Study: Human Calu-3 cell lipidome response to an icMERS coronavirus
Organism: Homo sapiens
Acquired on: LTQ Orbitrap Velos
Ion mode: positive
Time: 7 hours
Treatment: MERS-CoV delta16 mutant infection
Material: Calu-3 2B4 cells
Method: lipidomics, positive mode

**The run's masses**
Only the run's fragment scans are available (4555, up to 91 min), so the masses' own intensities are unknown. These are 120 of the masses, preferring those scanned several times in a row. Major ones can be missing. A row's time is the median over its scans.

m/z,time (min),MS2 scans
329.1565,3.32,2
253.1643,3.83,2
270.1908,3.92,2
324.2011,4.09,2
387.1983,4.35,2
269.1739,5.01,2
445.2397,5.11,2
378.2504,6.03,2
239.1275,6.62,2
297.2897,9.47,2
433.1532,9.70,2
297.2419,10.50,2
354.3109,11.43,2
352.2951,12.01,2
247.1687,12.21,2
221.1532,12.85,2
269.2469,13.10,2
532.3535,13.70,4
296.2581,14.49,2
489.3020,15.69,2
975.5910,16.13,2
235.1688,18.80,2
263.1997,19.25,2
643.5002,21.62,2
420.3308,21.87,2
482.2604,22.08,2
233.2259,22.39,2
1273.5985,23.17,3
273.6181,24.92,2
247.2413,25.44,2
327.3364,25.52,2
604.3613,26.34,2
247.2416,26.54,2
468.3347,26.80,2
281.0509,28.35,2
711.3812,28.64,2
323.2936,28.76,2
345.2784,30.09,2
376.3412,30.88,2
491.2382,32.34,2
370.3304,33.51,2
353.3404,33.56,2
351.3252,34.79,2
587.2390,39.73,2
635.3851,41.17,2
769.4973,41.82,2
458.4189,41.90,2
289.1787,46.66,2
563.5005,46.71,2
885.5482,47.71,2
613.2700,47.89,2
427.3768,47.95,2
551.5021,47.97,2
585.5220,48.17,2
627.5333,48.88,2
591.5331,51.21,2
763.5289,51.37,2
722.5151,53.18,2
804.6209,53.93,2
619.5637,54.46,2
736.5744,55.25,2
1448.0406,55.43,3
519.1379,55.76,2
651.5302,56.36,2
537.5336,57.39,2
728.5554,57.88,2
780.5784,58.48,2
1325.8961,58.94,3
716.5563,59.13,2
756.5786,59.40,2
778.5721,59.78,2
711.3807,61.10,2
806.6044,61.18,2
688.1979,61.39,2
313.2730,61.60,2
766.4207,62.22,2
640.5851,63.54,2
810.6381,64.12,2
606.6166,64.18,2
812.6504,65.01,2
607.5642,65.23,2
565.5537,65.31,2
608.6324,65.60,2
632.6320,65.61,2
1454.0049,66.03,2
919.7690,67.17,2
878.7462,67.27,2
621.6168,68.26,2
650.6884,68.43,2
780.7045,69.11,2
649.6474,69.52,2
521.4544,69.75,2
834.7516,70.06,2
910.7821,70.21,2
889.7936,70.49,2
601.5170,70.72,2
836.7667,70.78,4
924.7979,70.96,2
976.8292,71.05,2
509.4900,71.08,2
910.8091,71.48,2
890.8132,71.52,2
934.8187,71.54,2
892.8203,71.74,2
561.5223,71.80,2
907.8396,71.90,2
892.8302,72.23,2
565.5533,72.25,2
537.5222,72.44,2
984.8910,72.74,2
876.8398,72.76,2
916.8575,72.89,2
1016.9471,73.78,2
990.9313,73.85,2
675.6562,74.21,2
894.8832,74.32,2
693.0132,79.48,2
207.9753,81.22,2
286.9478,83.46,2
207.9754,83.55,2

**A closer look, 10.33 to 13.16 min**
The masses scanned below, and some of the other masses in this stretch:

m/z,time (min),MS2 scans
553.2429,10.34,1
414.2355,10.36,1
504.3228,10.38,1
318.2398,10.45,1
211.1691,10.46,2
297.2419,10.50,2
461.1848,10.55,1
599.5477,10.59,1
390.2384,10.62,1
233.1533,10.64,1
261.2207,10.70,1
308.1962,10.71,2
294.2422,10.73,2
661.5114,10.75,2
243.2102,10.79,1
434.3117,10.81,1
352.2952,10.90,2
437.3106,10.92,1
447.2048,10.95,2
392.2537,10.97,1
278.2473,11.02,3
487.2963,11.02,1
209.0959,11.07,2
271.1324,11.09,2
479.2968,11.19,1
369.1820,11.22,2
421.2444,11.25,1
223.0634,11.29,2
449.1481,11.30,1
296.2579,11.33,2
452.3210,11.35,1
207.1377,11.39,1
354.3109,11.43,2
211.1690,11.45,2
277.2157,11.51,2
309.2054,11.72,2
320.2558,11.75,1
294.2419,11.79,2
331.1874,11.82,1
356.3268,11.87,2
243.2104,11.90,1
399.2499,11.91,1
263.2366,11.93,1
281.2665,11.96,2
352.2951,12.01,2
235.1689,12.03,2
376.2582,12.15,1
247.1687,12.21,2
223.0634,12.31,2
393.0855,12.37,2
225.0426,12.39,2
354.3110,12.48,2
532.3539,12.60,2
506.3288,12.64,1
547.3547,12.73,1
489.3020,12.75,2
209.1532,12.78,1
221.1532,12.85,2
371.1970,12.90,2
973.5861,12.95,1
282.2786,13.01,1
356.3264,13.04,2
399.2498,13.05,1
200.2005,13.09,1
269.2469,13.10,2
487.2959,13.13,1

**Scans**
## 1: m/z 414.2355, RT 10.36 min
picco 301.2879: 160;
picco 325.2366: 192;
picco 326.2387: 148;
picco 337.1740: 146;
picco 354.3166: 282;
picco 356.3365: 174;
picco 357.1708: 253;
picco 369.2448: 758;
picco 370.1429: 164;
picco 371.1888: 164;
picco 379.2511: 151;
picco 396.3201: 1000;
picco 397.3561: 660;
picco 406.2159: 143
Best ion formula, uncertain: C21H33N3NaO4+. This ion alone may not settle the call.

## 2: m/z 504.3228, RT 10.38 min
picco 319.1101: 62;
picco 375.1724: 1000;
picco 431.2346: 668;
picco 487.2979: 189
Best ion formula, uncertain: C29H47NO4P+.
Peak formulas, by exact mass: 487.2979: C29H44O4P+; 431.2346: C25H36O4P+; 375.1724: C21H28O4P+; 319.1101: C17H20O4P+
Chance of each structure for C29H43O4P [M+NH4]+: CC(C)(C)c1cc2c(c(C(C)(C)C)c1)OP(=O)(O)Oc1c(cc(C(C)(C)C)cc1C(C)(C)C)C2 (47%); none of these (53%)

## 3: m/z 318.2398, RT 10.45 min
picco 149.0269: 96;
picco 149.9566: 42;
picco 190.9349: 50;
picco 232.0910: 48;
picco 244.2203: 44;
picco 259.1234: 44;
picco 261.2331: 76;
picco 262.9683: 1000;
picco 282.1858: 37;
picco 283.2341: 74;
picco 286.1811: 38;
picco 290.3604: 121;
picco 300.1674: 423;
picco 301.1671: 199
Ion formula C18H33NNaO2+; adduct and structure open. This ion alone may not settle the call.

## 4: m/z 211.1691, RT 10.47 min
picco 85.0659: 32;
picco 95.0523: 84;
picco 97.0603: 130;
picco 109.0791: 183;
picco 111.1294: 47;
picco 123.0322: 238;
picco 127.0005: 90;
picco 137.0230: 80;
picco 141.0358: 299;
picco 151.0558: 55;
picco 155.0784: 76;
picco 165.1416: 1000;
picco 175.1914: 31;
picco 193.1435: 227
Ion formula C13H23O2+; adduct and structure open. This scan alone may not settle the call. Some main peaks are unassigned, so the spectrum may be mixed.

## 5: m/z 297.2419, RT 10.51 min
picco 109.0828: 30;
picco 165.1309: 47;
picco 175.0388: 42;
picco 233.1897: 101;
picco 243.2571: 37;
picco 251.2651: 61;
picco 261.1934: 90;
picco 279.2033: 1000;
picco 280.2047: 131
Best ion formula, uncertain: C18H33O3+. Some main peaks are unassigned, so the spectrum may be mixed.

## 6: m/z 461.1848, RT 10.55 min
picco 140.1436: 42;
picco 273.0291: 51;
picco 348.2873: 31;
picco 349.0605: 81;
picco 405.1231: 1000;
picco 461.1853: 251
Losses from the precursor: C4H8 to 405.1231. Candidate ion formulas, none certain: C30H25N2O3+, score 0.52. If right, neutral C30H24N2O3, [M+H]+. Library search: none.

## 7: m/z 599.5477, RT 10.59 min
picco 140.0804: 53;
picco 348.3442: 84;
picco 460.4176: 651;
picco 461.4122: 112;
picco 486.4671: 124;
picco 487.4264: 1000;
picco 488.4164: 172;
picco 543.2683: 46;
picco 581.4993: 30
Best ion formula, uncertain: C35H67N8+. This scan alone may not settle the call.

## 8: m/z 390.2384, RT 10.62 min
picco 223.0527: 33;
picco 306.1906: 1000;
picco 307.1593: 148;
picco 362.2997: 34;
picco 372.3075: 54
Best ion formula, uncertain: C21H32N3O4+. This scan alone may not settle the call. Some main peaks are unassigned, so the spectrum may be mixed.

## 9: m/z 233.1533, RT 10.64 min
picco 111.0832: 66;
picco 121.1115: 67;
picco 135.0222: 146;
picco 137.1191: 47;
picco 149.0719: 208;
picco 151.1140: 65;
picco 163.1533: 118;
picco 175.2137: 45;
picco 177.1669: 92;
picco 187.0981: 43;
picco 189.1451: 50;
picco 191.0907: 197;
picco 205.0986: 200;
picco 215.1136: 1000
Ion formula C15H21O2+; adduct and structure open. This scan alone may not settle the call. Some main peaks are unassigned, so the spectrum may be mixed.

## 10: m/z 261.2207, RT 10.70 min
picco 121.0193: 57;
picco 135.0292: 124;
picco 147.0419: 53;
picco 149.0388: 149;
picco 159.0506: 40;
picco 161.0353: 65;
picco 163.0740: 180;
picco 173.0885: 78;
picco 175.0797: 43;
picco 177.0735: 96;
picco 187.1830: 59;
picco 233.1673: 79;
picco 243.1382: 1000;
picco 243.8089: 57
Best ion formula, uncertain: C18H29O+. This scan alone may not settle the call. Some main peaks are unassigned, so the spectrum may be mixed.

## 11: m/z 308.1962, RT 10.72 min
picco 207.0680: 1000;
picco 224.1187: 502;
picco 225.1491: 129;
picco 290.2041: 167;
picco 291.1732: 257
Best ion formula, uncertain: C16H26N3O3+. Some main peaks are unassigned, so the spectrum may be mixed.

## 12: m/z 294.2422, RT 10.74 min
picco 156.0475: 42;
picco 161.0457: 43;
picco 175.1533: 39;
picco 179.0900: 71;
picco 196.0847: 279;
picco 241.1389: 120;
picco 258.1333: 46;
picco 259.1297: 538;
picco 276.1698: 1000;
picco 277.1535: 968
Best ion formula, uncertain: C18H32NO2+. This ion alone may not settle the call. Some main peaks are unassigned, so the spectrum may be mixed.

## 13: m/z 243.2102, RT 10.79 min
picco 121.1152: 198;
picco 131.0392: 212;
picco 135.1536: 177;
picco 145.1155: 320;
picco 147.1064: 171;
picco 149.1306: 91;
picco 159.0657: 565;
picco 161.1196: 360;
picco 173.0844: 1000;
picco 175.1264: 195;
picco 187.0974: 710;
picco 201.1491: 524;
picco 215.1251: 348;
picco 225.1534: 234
Ion formula C18H27+; adduct and structure open. This scan alone may not settle the call. Some main peaks are unassigned, so the spectrum may be mixed.

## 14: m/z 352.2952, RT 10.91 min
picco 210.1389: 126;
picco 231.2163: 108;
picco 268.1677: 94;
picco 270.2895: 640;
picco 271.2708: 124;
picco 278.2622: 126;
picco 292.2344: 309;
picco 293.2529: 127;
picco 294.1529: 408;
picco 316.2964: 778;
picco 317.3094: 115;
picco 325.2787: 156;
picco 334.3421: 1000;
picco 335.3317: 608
Best ion formula, uncertain: C20H38N3O2+. This scan alone may not settle the call. Some main peaks are unassigned, so the spectrum may be mixed.

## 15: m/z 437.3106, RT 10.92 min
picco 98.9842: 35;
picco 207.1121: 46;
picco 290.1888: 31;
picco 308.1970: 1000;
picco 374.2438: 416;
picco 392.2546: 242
Best ion formula, uncertain: C23H41N4O4+.
Peak formulas, by exact mass: 392.2546: C21H34N3O4+; 374.2438: C21H32N3O3+; 308.1970: C16H26N3O3+; 207.1121: C11H15N2O2+

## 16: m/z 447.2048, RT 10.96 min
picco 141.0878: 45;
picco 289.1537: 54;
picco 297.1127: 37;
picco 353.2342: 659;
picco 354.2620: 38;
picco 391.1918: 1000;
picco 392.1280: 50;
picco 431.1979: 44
Candidate ion formulas, none certain: C22H31N4O4S+, score 0.22. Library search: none.

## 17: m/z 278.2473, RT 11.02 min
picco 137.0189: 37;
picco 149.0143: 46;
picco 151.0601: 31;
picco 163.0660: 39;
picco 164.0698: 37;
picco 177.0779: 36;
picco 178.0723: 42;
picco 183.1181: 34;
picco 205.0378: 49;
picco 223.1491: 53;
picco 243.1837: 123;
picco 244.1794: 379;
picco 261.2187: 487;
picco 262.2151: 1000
Ion formula C18H32NO+; adduct and structure open. This scan alone may not settle the call.

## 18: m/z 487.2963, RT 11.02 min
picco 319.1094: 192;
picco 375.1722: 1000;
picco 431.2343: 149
Tentatively CC(C)(C)c1cc2c(c(C(C)(C)C)c1)OP(=O)(O)Oc1c(cc(C(C)(C)C)cc1C(C)(C)C)C2 (C29H43O4P, [M+H]+). Class: Organic phosphoric acids and derivatives.
Peak formulas, by exact mass: 431.2343: C25H36O4P+; 375.1722: C21H28O4P+; 319.1094: C17H20O4P+
Chance of each structure for C29H43O4P [M+H]+: CC(C)(C)c1cc2c(c(C(C)(C)C)c1)OP(=O)(O)Oc1c(cc(C(C)(C)C)cc1C(C)(C)C)C2 (53%); CC(C)(C)c1ccc2c(C(C)(C)C)c1Cc1c(C(C)(C)C)ccc(c1C(C)(C)C)OP(=O)(O)O2 (4%); COP1(=O)Oc2c(cc(C(C)(C)C)cc2C(C)(C)C)-c2cc(C(C)(C)C)cc(C(C)(C)C)c2O1 (4%); CC(C)(C)c1cc2c(c(C(C)(C)C)c1)Cc1c(cc(C(C)(C)C)cc1C(C)(C)C)OP(=O)(O)O2 (4%); none of these (35%)

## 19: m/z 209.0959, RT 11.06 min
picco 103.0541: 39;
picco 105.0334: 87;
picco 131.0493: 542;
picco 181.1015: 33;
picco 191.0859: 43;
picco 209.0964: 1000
[M+H]+ of C15H12O, probably Chalcone, O=C(C=Cc1ccccc1)c1ccccc1. Class: Linear 1,3-diarylpropanoids.
Peak formulas, by exact mass: 209.0964: C15H13O+ (precursor); 191.0859: C15H11+; 181.1015: C14H13+; 131.0493: C9H7O+; 105.0334: C7H5O+ benzoyl; 103.0541: C8H7+
Chance of each structure for C15H12O [M+H]+: Chalcone, O=C(C=Cc1ccccc1)c1ccccc1 (88%); none of these (12%)

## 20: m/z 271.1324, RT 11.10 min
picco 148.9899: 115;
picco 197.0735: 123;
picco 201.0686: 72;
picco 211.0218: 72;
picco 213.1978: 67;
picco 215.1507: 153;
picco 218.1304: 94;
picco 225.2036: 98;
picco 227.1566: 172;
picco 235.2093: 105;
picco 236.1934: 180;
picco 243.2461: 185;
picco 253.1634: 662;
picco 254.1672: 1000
Ion formula C17H19O3+; adduct and structure open. This scan alone may not settle the call. Some main peaks are unassigned, so the spectrum may be mixed.

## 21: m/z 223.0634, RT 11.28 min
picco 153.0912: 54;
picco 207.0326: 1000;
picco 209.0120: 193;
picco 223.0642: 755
Likely siloxane background ion.

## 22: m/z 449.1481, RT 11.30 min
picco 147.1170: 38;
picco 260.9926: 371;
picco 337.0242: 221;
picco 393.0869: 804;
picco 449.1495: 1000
Losses from the precursor: C4H8 to 393.0869. Candidate ion formulas, none certain: C20H25N4O6S+, score 0.49. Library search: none.

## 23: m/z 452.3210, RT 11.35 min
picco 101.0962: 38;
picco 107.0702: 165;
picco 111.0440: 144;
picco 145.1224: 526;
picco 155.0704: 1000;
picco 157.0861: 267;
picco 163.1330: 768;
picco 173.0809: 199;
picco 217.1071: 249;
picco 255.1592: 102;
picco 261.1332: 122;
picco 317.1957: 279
[M+NH4]+ of C22H42O8, probably Bis[2-(2-butoxyethoxy)ethyl] hexandioate, CCCCOCCOCCOC(=O)CCCCC(=O)OCCOCCOCCCC.
Peak formulas, by exact mass: 217.1071: C10H17O5+; 173.0809: C8H13O4+; 163.1330: C8H19O3+; 157.0861: C8H13O3+; 155.0704: C8H11O3+; 145.1224: C8H17O2+; 111.0440: C6H7O2+; 107.0702: C4H11O3+
Chance of each structure for C22H42O8 [M+NH4]+: Bis[2-(2-butoxyethoxy)ethyl] hexandioate, CCCCOCCOCCOC(=O)CCCCC(=O)OCCOCCOCCCC (72%); bis[2-[2-(2-methylpropoxy)ethoxy]ethyl] hexanedioate, CC(C)COCCOCCOC(=O)CCCCC(=O)OCCOCCOCC(C)C (7%); bis[2-(2-butoxyethoxy)ethyl] 3-methylpentanedioate, CCCCOCCOCCOC(=O)CC(C)CC(=O)OCCOCCOCCCC (3%); none of these (18%)

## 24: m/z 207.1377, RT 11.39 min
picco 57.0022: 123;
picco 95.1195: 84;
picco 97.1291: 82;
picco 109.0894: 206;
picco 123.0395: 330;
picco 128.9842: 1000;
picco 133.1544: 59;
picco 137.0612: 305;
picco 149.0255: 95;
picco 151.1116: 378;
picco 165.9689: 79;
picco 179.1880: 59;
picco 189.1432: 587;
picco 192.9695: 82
Ion formula C13H19O2+; adduct and structure open. This scan alone may not settle the call. Some main peaks are unassigned, so the spectrum may be mixed.

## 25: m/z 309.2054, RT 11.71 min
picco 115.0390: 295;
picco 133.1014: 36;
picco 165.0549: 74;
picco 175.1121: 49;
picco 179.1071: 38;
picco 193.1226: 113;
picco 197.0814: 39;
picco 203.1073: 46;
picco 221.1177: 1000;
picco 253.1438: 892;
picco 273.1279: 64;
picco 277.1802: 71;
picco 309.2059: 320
Ion formula C18H29O4+; adduct and structure open.
Peak formulas, by exact mass: 309.2059: C18H29O4+ (precursor); 277.1802: C17H25O3+; 253.1438: C14H21O4+; 221.1177: C13H17O3+; 193.1226: C12H17O2+; 175.1121: C12H15O+; 165.0549: C9H9O3+; 115.0390: C5H7O3+

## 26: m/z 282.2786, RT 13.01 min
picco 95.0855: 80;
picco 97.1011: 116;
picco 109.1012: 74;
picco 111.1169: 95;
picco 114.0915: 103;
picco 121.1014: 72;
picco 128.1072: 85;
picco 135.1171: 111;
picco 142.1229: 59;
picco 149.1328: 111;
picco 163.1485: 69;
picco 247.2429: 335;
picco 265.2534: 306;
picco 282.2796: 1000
A weak lead: FA 18:1 amide, C18H35NO, [M+H]+.
Peak formulas, by exact mass: 282.2796: C18H36NO+ (precursor); 265.2534: C18H33O+; 247.2429: C18H31+; 149.1328: C11H17+; 142.1229: C8H16NO+; 135.1171: C10H15+; 128.1072: C7H14NO+; 121.1014: C9H13+; 114.0915: C6H12NO+; 111.1169: C8H15+; 109.1012: C8H13+; 97.1011: C7H13+; 95.0855: C7H11+

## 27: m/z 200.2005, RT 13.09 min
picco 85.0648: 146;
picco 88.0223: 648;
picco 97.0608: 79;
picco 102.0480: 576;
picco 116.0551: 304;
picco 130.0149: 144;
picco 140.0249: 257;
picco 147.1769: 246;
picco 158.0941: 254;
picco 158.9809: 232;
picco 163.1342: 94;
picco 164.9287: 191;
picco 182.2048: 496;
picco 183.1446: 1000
Best ion formula, uncertain: C12H26NO+. Some main peaks are unassigned, so the spectrum may be mixed.

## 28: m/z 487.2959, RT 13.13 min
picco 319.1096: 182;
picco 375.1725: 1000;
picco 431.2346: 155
Tentatively CC(C)(C)c1cc2c(c(C(C)(C)C)c1)OP(=O)(O)Oc1c(cc(C(C)(C)C)cc1C(C)(C)C)C2 (C29H43O4P, [M+H]+). Class: Organic phosphoric acids and derivatives.
Peak formulas, by exact mass: 431.2346: C25H36O4P+; 375.1725: C21H28O4P+; 319.1096: C17H20O4P+
Chance of each structure for C29H43O4P [M+H]+: CC(C)(C)c1cc2c(c(C(C)(C)C)c1)OP(=O)(O)Oc1c(cc(C(C)(C)C)cc1C(C)(C)C)C2 (53%); CC(C)(C)c1ccc2c(C(C)(C)C)c1Cc1c(C(C)(C)C)ccc(c1C(C)(C)C)OP(=O)(O)O2 (4%); COP1(=O)Oc2c(cc(C(C)(C)C)cc2C(C)(C)C)-c2cc(C(C)(C)C)cc(C(C)(C)C)c2O1 (4%); CC(C)(C)c1cc2c(c(C(C)(C)C)c1)Cc1c(cc(C(C)(C)C)cc1C(C)(C)C)OP(=O)(O)O2 (4%); none of these (35%)

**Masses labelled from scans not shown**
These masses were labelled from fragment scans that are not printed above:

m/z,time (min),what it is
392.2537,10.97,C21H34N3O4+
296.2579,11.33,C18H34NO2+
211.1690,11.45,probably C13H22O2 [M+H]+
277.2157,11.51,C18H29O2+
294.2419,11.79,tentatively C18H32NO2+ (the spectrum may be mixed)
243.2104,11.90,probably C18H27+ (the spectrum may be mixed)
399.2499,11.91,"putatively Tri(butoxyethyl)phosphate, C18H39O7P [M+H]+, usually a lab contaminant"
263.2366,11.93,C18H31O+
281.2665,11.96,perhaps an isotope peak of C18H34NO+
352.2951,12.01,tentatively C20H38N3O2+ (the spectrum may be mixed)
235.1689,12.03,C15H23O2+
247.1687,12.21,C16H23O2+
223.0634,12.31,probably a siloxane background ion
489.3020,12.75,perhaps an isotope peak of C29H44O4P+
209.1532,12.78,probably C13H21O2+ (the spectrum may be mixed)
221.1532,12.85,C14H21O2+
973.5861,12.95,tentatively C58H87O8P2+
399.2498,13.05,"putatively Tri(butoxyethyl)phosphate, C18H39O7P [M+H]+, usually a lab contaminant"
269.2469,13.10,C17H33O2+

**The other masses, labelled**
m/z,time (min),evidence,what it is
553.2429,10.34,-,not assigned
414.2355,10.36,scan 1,tentatively C21H33N3NaO4+
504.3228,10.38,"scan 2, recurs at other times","tentatively C29H47NO4P+ (perhaps background, or a peak's tail)"
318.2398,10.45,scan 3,probably C18H33NNaO2+
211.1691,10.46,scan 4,probably C13H23O2+ (the spectrum may be mixed)
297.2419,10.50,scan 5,tentatively C18H33O3+ (the spectrum may be mixed)
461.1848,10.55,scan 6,not assigned
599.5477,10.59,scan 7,tentatively C35H67N8+
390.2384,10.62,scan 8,tentatively C21H32N3O4+ (the spectrum may be mixed)
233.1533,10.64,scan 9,probably C15H21O2+ (the spectrum may be mixed)
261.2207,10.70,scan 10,tentatively C18H29O+ (the spectrum may be mixed)
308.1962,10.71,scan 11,tentatively C16H26N3O3+ (the spectrum may be mixed)
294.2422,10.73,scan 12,tentatively C18H32NO2+ (the spectrum may be mixed)
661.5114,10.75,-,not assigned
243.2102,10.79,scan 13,probably C18H27+ (the spectrum may be mixed)
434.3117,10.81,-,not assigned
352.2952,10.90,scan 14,tentatively C20H38N3O2+ (the spectrum may be mixed)
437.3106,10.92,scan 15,tentatively C23H41N4O4+
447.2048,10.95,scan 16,not assigned
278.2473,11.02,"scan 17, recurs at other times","probably C18H32NO+ (perhaps background, or a peak's tail)"
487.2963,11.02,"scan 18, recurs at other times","tentatively CC(C)(C)c1cc2c(c(C(C)(C)C)c1)OP(=O)(O)Oc1c(cc(C(C)(C)C)cc1C(C)(C)C)C2, C29H43O4P [M+H]+, usually a lab contaminant (perhaps background, or a peak's tail)"
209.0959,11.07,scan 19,"likely Chalcone, C15H12O [M+H]+"
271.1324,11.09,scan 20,probably C17H19O3+ (the spectrum may be mixed)
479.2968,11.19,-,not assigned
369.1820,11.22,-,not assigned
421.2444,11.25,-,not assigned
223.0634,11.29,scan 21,probably a siloxane background ion
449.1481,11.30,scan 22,not assigned
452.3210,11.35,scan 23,"likely Bis[2-(2-butoxyethoxy)ethyl] hexandioate, C22H42O8 [M+NH4]+, usually a lab contaminant"
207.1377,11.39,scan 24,probably C13H19O2+ (the spectrum may be mixed)
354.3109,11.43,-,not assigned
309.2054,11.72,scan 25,C18H29O4+
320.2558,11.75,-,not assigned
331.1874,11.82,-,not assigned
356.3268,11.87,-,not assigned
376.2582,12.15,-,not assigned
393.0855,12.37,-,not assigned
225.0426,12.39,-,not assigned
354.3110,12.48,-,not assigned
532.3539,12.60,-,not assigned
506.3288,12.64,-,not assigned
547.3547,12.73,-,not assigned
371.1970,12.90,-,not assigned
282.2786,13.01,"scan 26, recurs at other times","tentatively FA 18:1 amide, C18H35NO [M+H]+, usually a lab contaminant (perhaps background, or a peak's tail)"
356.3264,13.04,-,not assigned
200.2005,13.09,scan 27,tentatively C12H26NO+ (the spectrum may be mixed)
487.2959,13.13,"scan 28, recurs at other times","tentatively CC(C)(C)c1cc2c(c(C(C)(C)C)c1)OP(=O)(O)Oc1c(cc(C(C)(C)C)cc1C(C)(C)C)C2, C29H43O4P [M+H]+, usually a lab contaminant (perhaps background, or a peak's tail)"